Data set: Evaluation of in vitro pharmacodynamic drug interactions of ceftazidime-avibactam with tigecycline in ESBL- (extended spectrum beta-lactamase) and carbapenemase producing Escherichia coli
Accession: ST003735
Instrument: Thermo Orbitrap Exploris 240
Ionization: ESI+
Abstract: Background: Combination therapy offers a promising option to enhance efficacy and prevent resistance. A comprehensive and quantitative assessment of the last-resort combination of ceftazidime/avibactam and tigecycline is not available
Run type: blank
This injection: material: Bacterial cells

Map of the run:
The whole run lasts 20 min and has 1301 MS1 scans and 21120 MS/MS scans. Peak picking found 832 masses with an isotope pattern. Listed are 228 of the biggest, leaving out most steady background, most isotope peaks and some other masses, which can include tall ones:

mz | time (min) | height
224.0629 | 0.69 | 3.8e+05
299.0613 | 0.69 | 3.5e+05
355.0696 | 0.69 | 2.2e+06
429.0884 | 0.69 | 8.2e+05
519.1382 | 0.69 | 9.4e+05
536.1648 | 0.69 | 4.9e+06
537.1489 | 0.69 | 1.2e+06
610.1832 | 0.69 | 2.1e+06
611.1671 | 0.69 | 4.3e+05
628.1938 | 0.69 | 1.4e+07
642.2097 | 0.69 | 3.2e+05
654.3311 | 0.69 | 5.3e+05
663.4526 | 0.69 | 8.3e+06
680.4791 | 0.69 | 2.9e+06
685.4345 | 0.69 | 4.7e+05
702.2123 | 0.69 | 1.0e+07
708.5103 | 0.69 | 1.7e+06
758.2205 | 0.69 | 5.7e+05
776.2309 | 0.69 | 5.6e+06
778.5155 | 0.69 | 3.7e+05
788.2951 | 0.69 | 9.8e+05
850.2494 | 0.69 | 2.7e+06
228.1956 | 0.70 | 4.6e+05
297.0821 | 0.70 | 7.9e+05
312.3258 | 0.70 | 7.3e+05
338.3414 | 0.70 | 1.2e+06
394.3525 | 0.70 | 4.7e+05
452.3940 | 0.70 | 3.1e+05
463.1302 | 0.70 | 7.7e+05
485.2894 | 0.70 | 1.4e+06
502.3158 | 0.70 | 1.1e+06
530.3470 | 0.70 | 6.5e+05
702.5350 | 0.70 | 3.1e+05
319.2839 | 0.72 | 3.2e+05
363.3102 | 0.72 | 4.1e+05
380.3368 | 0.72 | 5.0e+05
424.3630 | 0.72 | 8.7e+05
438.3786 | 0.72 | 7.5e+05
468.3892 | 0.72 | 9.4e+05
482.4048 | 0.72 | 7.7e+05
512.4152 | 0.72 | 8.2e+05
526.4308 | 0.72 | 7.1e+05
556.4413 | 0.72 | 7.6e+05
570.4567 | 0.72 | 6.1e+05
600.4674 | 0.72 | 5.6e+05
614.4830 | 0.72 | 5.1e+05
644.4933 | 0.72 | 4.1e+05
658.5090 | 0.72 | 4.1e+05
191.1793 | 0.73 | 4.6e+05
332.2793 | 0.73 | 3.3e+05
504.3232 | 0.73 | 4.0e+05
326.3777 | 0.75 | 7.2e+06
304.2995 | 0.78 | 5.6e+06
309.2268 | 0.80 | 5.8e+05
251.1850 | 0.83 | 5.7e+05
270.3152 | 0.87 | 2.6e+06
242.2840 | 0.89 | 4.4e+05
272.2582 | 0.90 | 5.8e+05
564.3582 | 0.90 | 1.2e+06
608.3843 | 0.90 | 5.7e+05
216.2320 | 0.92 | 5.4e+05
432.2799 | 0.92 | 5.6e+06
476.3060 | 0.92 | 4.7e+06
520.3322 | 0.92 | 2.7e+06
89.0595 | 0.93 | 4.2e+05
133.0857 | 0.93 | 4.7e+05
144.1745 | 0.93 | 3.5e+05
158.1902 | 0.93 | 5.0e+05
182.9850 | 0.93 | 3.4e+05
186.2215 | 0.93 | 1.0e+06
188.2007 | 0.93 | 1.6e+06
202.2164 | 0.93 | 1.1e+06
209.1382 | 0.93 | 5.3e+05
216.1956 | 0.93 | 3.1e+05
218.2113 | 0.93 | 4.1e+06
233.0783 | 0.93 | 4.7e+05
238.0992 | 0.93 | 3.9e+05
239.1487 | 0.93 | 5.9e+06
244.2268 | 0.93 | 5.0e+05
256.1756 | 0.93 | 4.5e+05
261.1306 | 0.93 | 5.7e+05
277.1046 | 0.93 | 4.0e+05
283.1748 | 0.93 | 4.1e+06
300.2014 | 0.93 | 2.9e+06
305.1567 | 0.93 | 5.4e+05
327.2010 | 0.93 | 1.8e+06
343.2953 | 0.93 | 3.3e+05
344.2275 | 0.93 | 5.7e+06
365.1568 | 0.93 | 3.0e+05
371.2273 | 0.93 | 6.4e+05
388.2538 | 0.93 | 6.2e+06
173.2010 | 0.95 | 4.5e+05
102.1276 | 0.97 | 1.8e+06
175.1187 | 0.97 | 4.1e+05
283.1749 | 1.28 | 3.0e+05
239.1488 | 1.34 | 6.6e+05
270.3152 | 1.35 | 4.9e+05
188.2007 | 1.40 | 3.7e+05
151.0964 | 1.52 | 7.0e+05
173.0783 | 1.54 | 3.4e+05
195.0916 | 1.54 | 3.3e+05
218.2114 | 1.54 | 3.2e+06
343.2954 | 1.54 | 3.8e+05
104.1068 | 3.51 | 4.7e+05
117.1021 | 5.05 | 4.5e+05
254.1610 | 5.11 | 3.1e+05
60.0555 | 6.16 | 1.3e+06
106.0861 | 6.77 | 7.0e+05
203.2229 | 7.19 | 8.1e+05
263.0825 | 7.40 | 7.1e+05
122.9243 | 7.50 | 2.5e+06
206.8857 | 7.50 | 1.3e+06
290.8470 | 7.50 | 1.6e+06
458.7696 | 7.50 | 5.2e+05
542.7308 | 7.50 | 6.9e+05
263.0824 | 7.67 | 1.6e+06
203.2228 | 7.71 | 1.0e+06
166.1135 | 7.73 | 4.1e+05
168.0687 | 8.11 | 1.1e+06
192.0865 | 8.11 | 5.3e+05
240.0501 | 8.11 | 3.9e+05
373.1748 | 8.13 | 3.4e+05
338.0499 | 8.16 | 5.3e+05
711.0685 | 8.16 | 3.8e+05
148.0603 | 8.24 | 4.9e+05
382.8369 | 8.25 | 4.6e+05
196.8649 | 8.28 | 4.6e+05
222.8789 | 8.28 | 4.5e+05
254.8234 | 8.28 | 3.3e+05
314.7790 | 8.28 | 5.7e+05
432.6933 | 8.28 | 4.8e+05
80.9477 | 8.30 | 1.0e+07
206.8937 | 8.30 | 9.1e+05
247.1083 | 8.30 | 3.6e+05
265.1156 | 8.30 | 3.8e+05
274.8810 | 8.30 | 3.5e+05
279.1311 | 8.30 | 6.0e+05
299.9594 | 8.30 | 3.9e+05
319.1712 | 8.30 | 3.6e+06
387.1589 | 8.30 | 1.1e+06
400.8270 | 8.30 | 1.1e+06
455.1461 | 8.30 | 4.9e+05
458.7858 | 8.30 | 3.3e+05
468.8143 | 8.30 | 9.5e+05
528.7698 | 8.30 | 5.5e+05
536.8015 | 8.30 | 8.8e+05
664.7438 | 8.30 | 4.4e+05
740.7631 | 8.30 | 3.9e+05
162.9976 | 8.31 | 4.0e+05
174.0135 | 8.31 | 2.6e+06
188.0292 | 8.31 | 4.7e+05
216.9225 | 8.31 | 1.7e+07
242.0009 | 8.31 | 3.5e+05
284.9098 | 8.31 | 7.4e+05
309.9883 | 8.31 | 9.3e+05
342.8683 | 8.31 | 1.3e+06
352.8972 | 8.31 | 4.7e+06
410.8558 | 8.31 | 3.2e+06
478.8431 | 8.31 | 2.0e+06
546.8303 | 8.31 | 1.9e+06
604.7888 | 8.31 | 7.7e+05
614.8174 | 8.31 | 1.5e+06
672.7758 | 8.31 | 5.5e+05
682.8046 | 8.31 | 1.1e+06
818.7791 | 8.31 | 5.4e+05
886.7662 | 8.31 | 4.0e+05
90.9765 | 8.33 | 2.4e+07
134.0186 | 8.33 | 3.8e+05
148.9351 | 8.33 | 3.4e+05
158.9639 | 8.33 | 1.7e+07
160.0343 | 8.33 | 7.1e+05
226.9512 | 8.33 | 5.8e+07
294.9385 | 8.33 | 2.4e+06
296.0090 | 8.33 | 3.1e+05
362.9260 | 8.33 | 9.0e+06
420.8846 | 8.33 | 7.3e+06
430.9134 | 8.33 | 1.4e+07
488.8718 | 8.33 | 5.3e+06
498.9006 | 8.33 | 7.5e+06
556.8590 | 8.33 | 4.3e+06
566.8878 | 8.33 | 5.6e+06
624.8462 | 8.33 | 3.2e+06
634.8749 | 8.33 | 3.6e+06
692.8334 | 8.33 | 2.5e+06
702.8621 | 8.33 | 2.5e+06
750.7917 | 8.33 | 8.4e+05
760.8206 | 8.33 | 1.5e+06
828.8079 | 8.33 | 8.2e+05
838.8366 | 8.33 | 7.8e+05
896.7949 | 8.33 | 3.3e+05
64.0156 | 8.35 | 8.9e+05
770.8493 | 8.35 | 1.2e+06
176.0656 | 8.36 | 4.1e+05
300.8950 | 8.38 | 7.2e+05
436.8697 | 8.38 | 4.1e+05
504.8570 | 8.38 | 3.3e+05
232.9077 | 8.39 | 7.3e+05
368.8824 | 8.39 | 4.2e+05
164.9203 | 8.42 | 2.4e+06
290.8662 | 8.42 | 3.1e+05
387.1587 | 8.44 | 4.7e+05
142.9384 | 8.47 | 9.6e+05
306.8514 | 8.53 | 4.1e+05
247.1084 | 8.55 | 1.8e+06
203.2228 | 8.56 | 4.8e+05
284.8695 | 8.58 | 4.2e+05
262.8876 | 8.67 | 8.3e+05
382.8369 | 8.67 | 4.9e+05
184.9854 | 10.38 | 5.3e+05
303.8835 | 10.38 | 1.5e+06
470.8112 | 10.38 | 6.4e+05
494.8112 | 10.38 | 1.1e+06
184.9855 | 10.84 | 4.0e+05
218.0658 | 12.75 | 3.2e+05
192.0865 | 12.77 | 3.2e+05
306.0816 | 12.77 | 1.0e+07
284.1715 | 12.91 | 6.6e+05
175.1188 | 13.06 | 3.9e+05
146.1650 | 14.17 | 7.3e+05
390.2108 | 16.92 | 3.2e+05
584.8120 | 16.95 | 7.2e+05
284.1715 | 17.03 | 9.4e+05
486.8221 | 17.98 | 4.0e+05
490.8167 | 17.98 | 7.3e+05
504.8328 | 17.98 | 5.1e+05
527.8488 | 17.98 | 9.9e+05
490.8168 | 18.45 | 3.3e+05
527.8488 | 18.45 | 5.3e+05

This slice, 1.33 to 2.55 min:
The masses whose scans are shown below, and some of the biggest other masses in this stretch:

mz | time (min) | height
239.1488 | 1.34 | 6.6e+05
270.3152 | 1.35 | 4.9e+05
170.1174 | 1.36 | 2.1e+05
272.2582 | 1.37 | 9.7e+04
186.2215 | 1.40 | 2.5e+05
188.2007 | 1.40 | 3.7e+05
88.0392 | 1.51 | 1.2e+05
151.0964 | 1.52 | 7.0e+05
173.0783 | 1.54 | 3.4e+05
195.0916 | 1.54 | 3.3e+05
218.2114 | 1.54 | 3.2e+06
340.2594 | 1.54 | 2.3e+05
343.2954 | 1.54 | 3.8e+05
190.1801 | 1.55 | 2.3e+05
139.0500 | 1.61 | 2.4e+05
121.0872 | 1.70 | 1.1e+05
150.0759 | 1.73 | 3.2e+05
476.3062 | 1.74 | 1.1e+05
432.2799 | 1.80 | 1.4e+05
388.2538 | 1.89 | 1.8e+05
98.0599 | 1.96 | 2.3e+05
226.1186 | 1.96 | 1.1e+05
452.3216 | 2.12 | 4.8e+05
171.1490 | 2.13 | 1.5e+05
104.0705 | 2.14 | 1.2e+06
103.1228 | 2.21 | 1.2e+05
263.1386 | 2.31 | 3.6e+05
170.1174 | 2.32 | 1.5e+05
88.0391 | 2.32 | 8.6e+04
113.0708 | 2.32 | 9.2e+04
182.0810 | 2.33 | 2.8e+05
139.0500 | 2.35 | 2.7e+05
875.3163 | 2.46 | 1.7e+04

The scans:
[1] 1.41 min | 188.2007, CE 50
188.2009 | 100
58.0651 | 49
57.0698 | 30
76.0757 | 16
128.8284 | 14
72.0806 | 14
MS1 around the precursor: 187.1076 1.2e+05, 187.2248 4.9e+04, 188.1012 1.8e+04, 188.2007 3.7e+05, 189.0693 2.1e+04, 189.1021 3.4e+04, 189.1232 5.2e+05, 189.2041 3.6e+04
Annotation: C11H26NO+; most likely C11H25NO as [M+H]+. No structure assigned. Estimated probability 0.91.
Ranked candidates for C11H25NO [M+H]+: CCCCC(CC)COCCCN (0.30); 3-(Octyloxy)propan-1-amine, CCCCCCCCOCCCN (0.04); not listed (0.66)
Peak formulas, by exact mass: 57.0698 C4H9+ (loss of C7H17NO); 58.0651 C3H8N+ (loss of C8H18O); 72.0806 C4H10N+ (loss of C7H16O); 76.0757 C3H10NO+ (loss of C8H16); 188.2009 precursor

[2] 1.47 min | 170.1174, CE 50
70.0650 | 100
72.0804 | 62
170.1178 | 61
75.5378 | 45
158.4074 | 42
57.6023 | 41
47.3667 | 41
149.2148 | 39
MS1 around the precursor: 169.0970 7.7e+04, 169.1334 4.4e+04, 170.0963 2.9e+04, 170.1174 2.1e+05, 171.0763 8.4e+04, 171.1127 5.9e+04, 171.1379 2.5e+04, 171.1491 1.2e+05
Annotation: Ion formula C9H16NO2+; adduct and structure open.

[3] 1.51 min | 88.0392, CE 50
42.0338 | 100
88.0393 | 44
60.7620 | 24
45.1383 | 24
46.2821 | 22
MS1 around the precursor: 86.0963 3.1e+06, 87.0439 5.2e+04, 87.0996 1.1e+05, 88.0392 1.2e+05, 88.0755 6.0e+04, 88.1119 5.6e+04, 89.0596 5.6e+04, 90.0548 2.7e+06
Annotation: Ion formula C3H6NO2+; adduct and structure open. This ion alone may not settle the call. Estimated probability 0.95. The spectrum may be mixed.
Peak formulas, by exact mass: 42.0338 C2H4N+ (loss of CH2O2); 88.0393 precursor

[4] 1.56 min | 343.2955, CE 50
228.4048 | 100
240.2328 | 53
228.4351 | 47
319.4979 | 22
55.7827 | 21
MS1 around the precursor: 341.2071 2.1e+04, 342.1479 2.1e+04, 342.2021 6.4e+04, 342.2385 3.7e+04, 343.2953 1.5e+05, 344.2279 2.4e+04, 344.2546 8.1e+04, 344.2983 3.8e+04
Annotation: Ion formula C19H39N2O3+; adduct and structure open. A better scan would help confirm this. Much of the strong signal is not assigned to this ion.

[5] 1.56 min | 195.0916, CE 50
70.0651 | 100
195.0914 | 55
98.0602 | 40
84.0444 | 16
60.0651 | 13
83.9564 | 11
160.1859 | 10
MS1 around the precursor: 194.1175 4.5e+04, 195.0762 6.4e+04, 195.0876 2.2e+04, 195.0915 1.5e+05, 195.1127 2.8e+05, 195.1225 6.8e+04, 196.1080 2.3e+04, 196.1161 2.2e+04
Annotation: Best ion formula, uncertain: C13H11N2+. The spectrum may be mixed.

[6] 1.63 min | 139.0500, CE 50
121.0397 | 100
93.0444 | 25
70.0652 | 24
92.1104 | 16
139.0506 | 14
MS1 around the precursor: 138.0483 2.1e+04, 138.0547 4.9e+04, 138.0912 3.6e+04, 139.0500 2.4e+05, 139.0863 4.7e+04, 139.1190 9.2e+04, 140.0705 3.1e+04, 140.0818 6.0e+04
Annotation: C6H7N2O2+; most likely C6H6N2O2 as [M+H]+. No structure assigned. Estimated probability 0.90.
Ranked candidates for C6H6N2O2 [M+H]+: Urocanic acid, O=C(O)C=Cc1cnc[nH]1 (0.32); 4-aminonicotinic acid, Nc1ccncc1C(=O)O (0.04); 2-aminonicotinic acid, Nc1ncccc1C(=O)O (0.04); not listed (0.60)
Peak formulas, by exact mass: 93.0444 C5H5N2+ (loss of CH2O2); 121.0397 C6H5N2O+ (loss of H2O); 139.0506 precursor

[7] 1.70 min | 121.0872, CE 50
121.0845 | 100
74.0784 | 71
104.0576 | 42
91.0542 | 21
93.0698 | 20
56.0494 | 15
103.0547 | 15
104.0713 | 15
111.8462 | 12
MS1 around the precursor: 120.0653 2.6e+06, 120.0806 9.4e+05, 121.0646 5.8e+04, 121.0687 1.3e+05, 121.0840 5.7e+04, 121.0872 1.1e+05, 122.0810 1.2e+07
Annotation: By mass alone: 93.0698 C7H9+, 91.0542 C7H7+, 56.0494 C3H6N+. Commonly read as 91.0542 (benzyl or tropylium), though other structures fit. No confident formula. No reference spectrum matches. The spectrum may be mixed.

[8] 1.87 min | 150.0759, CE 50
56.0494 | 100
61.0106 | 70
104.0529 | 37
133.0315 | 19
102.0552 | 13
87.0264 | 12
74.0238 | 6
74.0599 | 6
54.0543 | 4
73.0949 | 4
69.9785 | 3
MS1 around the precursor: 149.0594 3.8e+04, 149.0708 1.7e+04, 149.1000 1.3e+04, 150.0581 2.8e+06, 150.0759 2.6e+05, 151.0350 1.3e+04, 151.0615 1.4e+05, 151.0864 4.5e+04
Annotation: C5H12NO4+; most likely C5H11NO4 as [M+H]+. No structure assigned. Much of the strong signal is not assigned to this ion. The spectrum may be mixed.

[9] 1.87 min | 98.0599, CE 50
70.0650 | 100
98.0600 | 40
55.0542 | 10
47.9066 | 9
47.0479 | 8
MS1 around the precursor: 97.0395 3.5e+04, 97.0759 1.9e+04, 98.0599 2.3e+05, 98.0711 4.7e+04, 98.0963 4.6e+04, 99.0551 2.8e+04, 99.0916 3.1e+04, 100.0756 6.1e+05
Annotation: C5H8NO+; most likely C5H7NO as [M+H]+. No structure assigned. Estimated probability 0.73.
Ranked candidates for C5H9NO2 [M+H-H2O]+: Proline, O=C(O)C1CCCN1 (0.11); not listed (0.89)
Peak formulas, by exact mass: 55.0542 C4H7+ (loss of HNCO); 70.0650 C4H8N+ (loss of CO); 98.0600 precursor

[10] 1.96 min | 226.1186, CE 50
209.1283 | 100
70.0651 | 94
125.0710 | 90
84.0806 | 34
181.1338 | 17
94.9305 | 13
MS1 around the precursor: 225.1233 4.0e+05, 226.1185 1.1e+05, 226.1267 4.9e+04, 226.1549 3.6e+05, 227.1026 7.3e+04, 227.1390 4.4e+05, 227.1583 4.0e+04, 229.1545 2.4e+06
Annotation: Ion formula C10H16N3O3+; adduct and structure open. This ion alone may not settle the call. Estimated probability 0.96. The spectrum may be mixed.
Peak formulas, by exact mass: 70.0651 C4H8N+ (loss of C6H8N2O3); 84.0806 C5H10N+ (loss of C5H6N2O3); 125.0710 C6H9N2O+ (loss of C4H7NO2)

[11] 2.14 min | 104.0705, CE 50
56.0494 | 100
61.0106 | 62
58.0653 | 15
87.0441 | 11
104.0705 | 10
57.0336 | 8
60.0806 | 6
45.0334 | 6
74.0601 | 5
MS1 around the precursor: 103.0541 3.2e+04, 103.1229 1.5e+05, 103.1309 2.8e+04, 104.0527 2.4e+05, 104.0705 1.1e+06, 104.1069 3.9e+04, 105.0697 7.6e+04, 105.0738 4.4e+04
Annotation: Ion formula C4H10NO2+; adduct and structure open. May be an in-source fragment. Estimated probability 1.00.
Peak formulas, by exact mass: 45.0334 C2H5O+ (loss of C2H5NO); 56.0494 C3H6N+ (loss of CH4O2); 57.0336 C3H5O+ (loss of CH5NO); 58.0653 C3H8N+ (loss of CH2O2); 60.0806 C3H10N+ (loss of CO2); 74.0601 C3H8NO+ (loss of CH2O); 87.0441 C4H7O2+ (loss of NH3); 104.0705 precursor

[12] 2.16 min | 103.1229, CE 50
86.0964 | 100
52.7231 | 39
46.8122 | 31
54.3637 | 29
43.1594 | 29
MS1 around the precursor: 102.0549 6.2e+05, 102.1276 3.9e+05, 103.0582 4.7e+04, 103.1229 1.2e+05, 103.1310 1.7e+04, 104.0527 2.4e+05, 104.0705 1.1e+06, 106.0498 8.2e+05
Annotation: Ion formula C5H15N2+; adduct and structure open. A better scan would help confirm this.

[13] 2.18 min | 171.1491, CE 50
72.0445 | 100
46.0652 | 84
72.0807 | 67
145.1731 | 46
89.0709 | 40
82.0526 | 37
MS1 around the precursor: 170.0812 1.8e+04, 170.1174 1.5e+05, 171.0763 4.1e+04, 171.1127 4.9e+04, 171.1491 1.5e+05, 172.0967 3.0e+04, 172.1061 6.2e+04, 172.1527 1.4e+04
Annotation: C9H19N2O+; most likely C9H18N2O as [M+H]+. No structure assigned. Estimated probability 0.83.
Peak formulas, by exact mass: 46.0652 C2H8N+ (loss of C7H11NO); 72.0445 C3H6NO+ (loss of C6H13N); 72.0807 C4H10N+ (loss of C5H9NO); 89.0709 C3H9N2O+ (loss of C6H10)

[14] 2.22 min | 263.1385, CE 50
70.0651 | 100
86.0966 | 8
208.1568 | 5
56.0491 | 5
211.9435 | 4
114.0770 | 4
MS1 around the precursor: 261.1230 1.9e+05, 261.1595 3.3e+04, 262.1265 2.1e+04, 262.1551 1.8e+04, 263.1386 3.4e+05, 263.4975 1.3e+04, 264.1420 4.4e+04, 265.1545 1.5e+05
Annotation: C14H19N2O3+; most likely C14H18N2O3 as [M+H]+. No structure assigned. Estimated probability 0.95.
Ranked candidates for C14H18N2O3 [M+H]+: Prolylyphenylalanine, O=C(O)C(Cc1ccccc1)NC(=O)C1CCCN1 (0.16); not listed (0.84)
Peak formulas, by exact mass: 56.0491 C3H6N+; 70.0651 C4H8N+ (loss of C10H11NO3); 86.0966 C5H12N+ (loss of C9H7NO3)

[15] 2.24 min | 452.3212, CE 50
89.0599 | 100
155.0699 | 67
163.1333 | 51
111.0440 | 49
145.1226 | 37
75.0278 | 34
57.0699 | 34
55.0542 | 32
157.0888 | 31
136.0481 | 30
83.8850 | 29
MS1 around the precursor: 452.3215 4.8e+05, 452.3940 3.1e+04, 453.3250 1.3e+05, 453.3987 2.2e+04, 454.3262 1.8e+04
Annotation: Ion formula C22H46NO8+; adduct and structure open. Estimated probability 1.00.
Peak formulas, by exact mass: 55.0542 C4H7+; 57.0699 C4H9+; 89.0599 C4H9O2+; 111.0440 C6H7O2+; 145.1226 C8H17O2+; 155.0699 C8H11O3+; 157.0888 C11H11N+•; 163.1333 C8H19O3+

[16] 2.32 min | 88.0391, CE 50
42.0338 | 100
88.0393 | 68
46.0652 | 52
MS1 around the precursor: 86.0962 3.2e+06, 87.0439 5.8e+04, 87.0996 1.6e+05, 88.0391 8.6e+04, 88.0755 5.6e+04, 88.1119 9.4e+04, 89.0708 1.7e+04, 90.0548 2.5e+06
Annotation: C3H6NO2+; most likely C3H5NO2 as [M+H]+. No structure assigned. Estimated probability 0.85. The spectrum may be mixed.
Ranked candidates for C3H5NO2 [M+H]+: 2-Oxazolidinone, O=C1NCCO1 (0.12); Dehydroalanine, C=C(N)C(=O)O (0.12); aziridine-2-carboxylic acid, O=C(O)C1CN1 (0.05); not listed (0.71)
Peak formulas, by exact mass: 42.0338 C2H4N+ (loss of CH2O2); 88.0393 precursor

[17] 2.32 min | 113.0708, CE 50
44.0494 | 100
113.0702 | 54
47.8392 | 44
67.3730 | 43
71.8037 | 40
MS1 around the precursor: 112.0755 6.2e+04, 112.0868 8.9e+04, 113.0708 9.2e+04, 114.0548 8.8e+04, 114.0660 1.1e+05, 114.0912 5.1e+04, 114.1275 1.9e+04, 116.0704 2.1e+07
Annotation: Best ion formula, uncertain: C5H9N2O+. May be an in-source fragment.

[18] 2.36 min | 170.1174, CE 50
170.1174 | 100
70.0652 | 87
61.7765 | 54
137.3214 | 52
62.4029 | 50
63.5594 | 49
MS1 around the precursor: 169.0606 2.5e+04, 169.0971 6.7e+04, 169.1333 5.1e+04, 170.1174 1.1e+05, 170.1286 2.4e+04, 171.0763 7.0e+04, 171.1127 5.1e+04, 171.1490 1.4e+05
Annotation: Ion formula C9H16NO2+; adduct and structure open. A better scan would help confirm this.

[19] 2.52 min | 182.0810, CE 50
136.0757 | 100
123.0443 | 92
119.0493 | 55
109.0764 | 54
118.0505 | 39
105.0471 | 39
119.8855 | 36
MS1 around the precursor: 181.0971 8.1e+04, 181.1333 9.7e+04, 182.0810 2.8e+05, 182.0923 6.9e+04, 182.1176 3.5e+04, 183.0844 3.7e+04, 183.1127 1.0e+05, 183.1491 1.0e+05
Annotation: C9H12NO3+; most likely C9H11NO3 as [M+H]+. No structure assigned. Estimated probability 0.95.
Ranked candidates for C9H11NO3 [M+H]+: Tyrosine, NC(Cc1ccc(O)cc1)C(=O)O (0.47); o-Tyrosine, NC(Cc1ccccc1O)C(=O)O (0.06); 3-Hydroxyphenylalanine, NC(Cc1cccc(O)c1)C(=O)O (0.03); not listed (0.44)
Peak formulas, by exact mass: 118.0505 C4H8NO3+ (loss of C5H4); 119.0493 C8H7O+ (loss of CH5NO2); 123.0443 C7H7O2+ (loss of C2H5NO); 136.0757 C8H10NO+ (loss of CH2O2)

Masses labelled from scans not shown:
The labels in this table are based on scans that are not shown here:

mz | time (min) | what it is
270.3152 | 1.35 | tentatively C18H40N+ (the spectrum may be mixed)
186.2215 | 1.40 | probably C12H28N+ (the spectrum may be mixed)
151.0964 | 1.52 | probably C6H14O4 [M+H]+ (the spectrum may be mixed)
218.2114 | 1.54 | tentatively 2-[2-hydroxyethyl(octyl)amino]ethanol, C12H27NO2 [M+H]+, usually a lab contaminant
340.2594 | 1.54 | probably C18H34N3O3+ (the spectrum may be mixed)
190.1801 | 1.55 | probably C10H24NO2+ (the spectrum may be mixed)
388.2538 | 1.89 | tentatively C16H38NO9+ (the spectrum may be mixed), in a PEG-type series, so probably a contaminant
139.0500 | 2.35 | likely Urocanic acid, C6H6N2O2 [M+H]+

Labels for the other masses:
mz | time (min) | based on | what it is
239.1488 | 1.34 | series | probably an ethoxylated polymer, in a series with steps of C2H4O
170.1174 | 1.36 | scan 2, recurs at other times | probably C9H16NO2+ (perhaps background, or a peak's tail)
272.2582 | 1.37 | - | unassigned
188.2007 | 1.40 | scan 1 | probably C11H25NO [M+H]+
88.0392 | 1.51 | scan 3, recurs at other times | probably C3H6NO2+ (the spectrum may be mixed) (perhaps background, or a peak's tail)
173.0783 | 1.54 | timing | probably [M+Na]+ of the molecule that gives 151.0964 (C6H14O4)
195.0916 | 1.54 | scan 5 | tentatively C13H11N2+ (the spectrum may be mixed)
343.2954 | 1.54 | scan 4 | probably C19H39N2O3+ (the spectrum may be mixed)
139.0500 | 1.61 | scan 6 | probably C6H6N2O2 [M+H]+
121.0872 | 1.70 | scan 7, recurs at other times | unassigned (perhaps background, or a peak's tail)
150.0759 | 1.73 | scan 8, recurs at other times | probably C5H11NO4 [M+H]+ (the spectrum may be mixed) (perhaps background, or a peak's tail)
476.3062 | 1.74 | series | probably an ethoxylated polymer, in a series with steps of C2H4O
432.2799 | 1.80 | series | probably an ethoxylated polymer, in a series with steps of C2H4O
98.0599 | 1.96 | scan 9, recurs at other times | probably C5H7NO [M+H]+ (perhaps background, or a peak's tail)
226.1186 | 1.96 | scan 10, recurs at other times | probably C10H16N3O3+ (the spectrum may be mixed) (perhaps background, or a peak's tail)
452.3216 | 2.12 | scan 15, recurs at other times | C22H46NO8+ (perhaps background, or a peak's tail)
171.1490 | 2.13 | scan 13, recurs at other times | probably C9H18N2O [M+H]+ (perhaps background, or a peak's tail)
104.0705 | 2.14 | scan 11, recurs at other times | C4H10NO2+ (perhaps background, or a peak's tail)
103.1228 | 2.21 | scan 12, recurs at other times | probably C5H15N2+ (perhaps background, or a peak's tail)
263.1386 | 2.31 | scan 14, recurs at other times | probably C14H18N2O3 [M+H]+ (perhaps background, or a peak's tail)
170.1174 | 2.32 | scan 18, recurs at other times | probably C9H16NO2+ (perhaps background, or a peak's tail)
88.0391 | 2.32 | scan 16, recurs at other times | probably C3H5NO2 [M+H]+ (the spectrum may be mixed) (perhaps background, or a peak's tail)
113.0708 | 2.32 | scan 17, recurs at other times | tentatively C5H9N2O+ (perhaps background, or a peak's tail)
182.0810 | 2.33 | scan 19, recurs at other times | probably C9H11NO3 [M+H]+ (perhaps background, or a peak's tail)
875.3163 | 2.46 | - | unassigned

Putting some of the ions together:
- At 1.52 min, 2 masses probably come from one molecule, C6H14O4: 151.0964 [M+H]+ and 173.0783 [M+Na]+.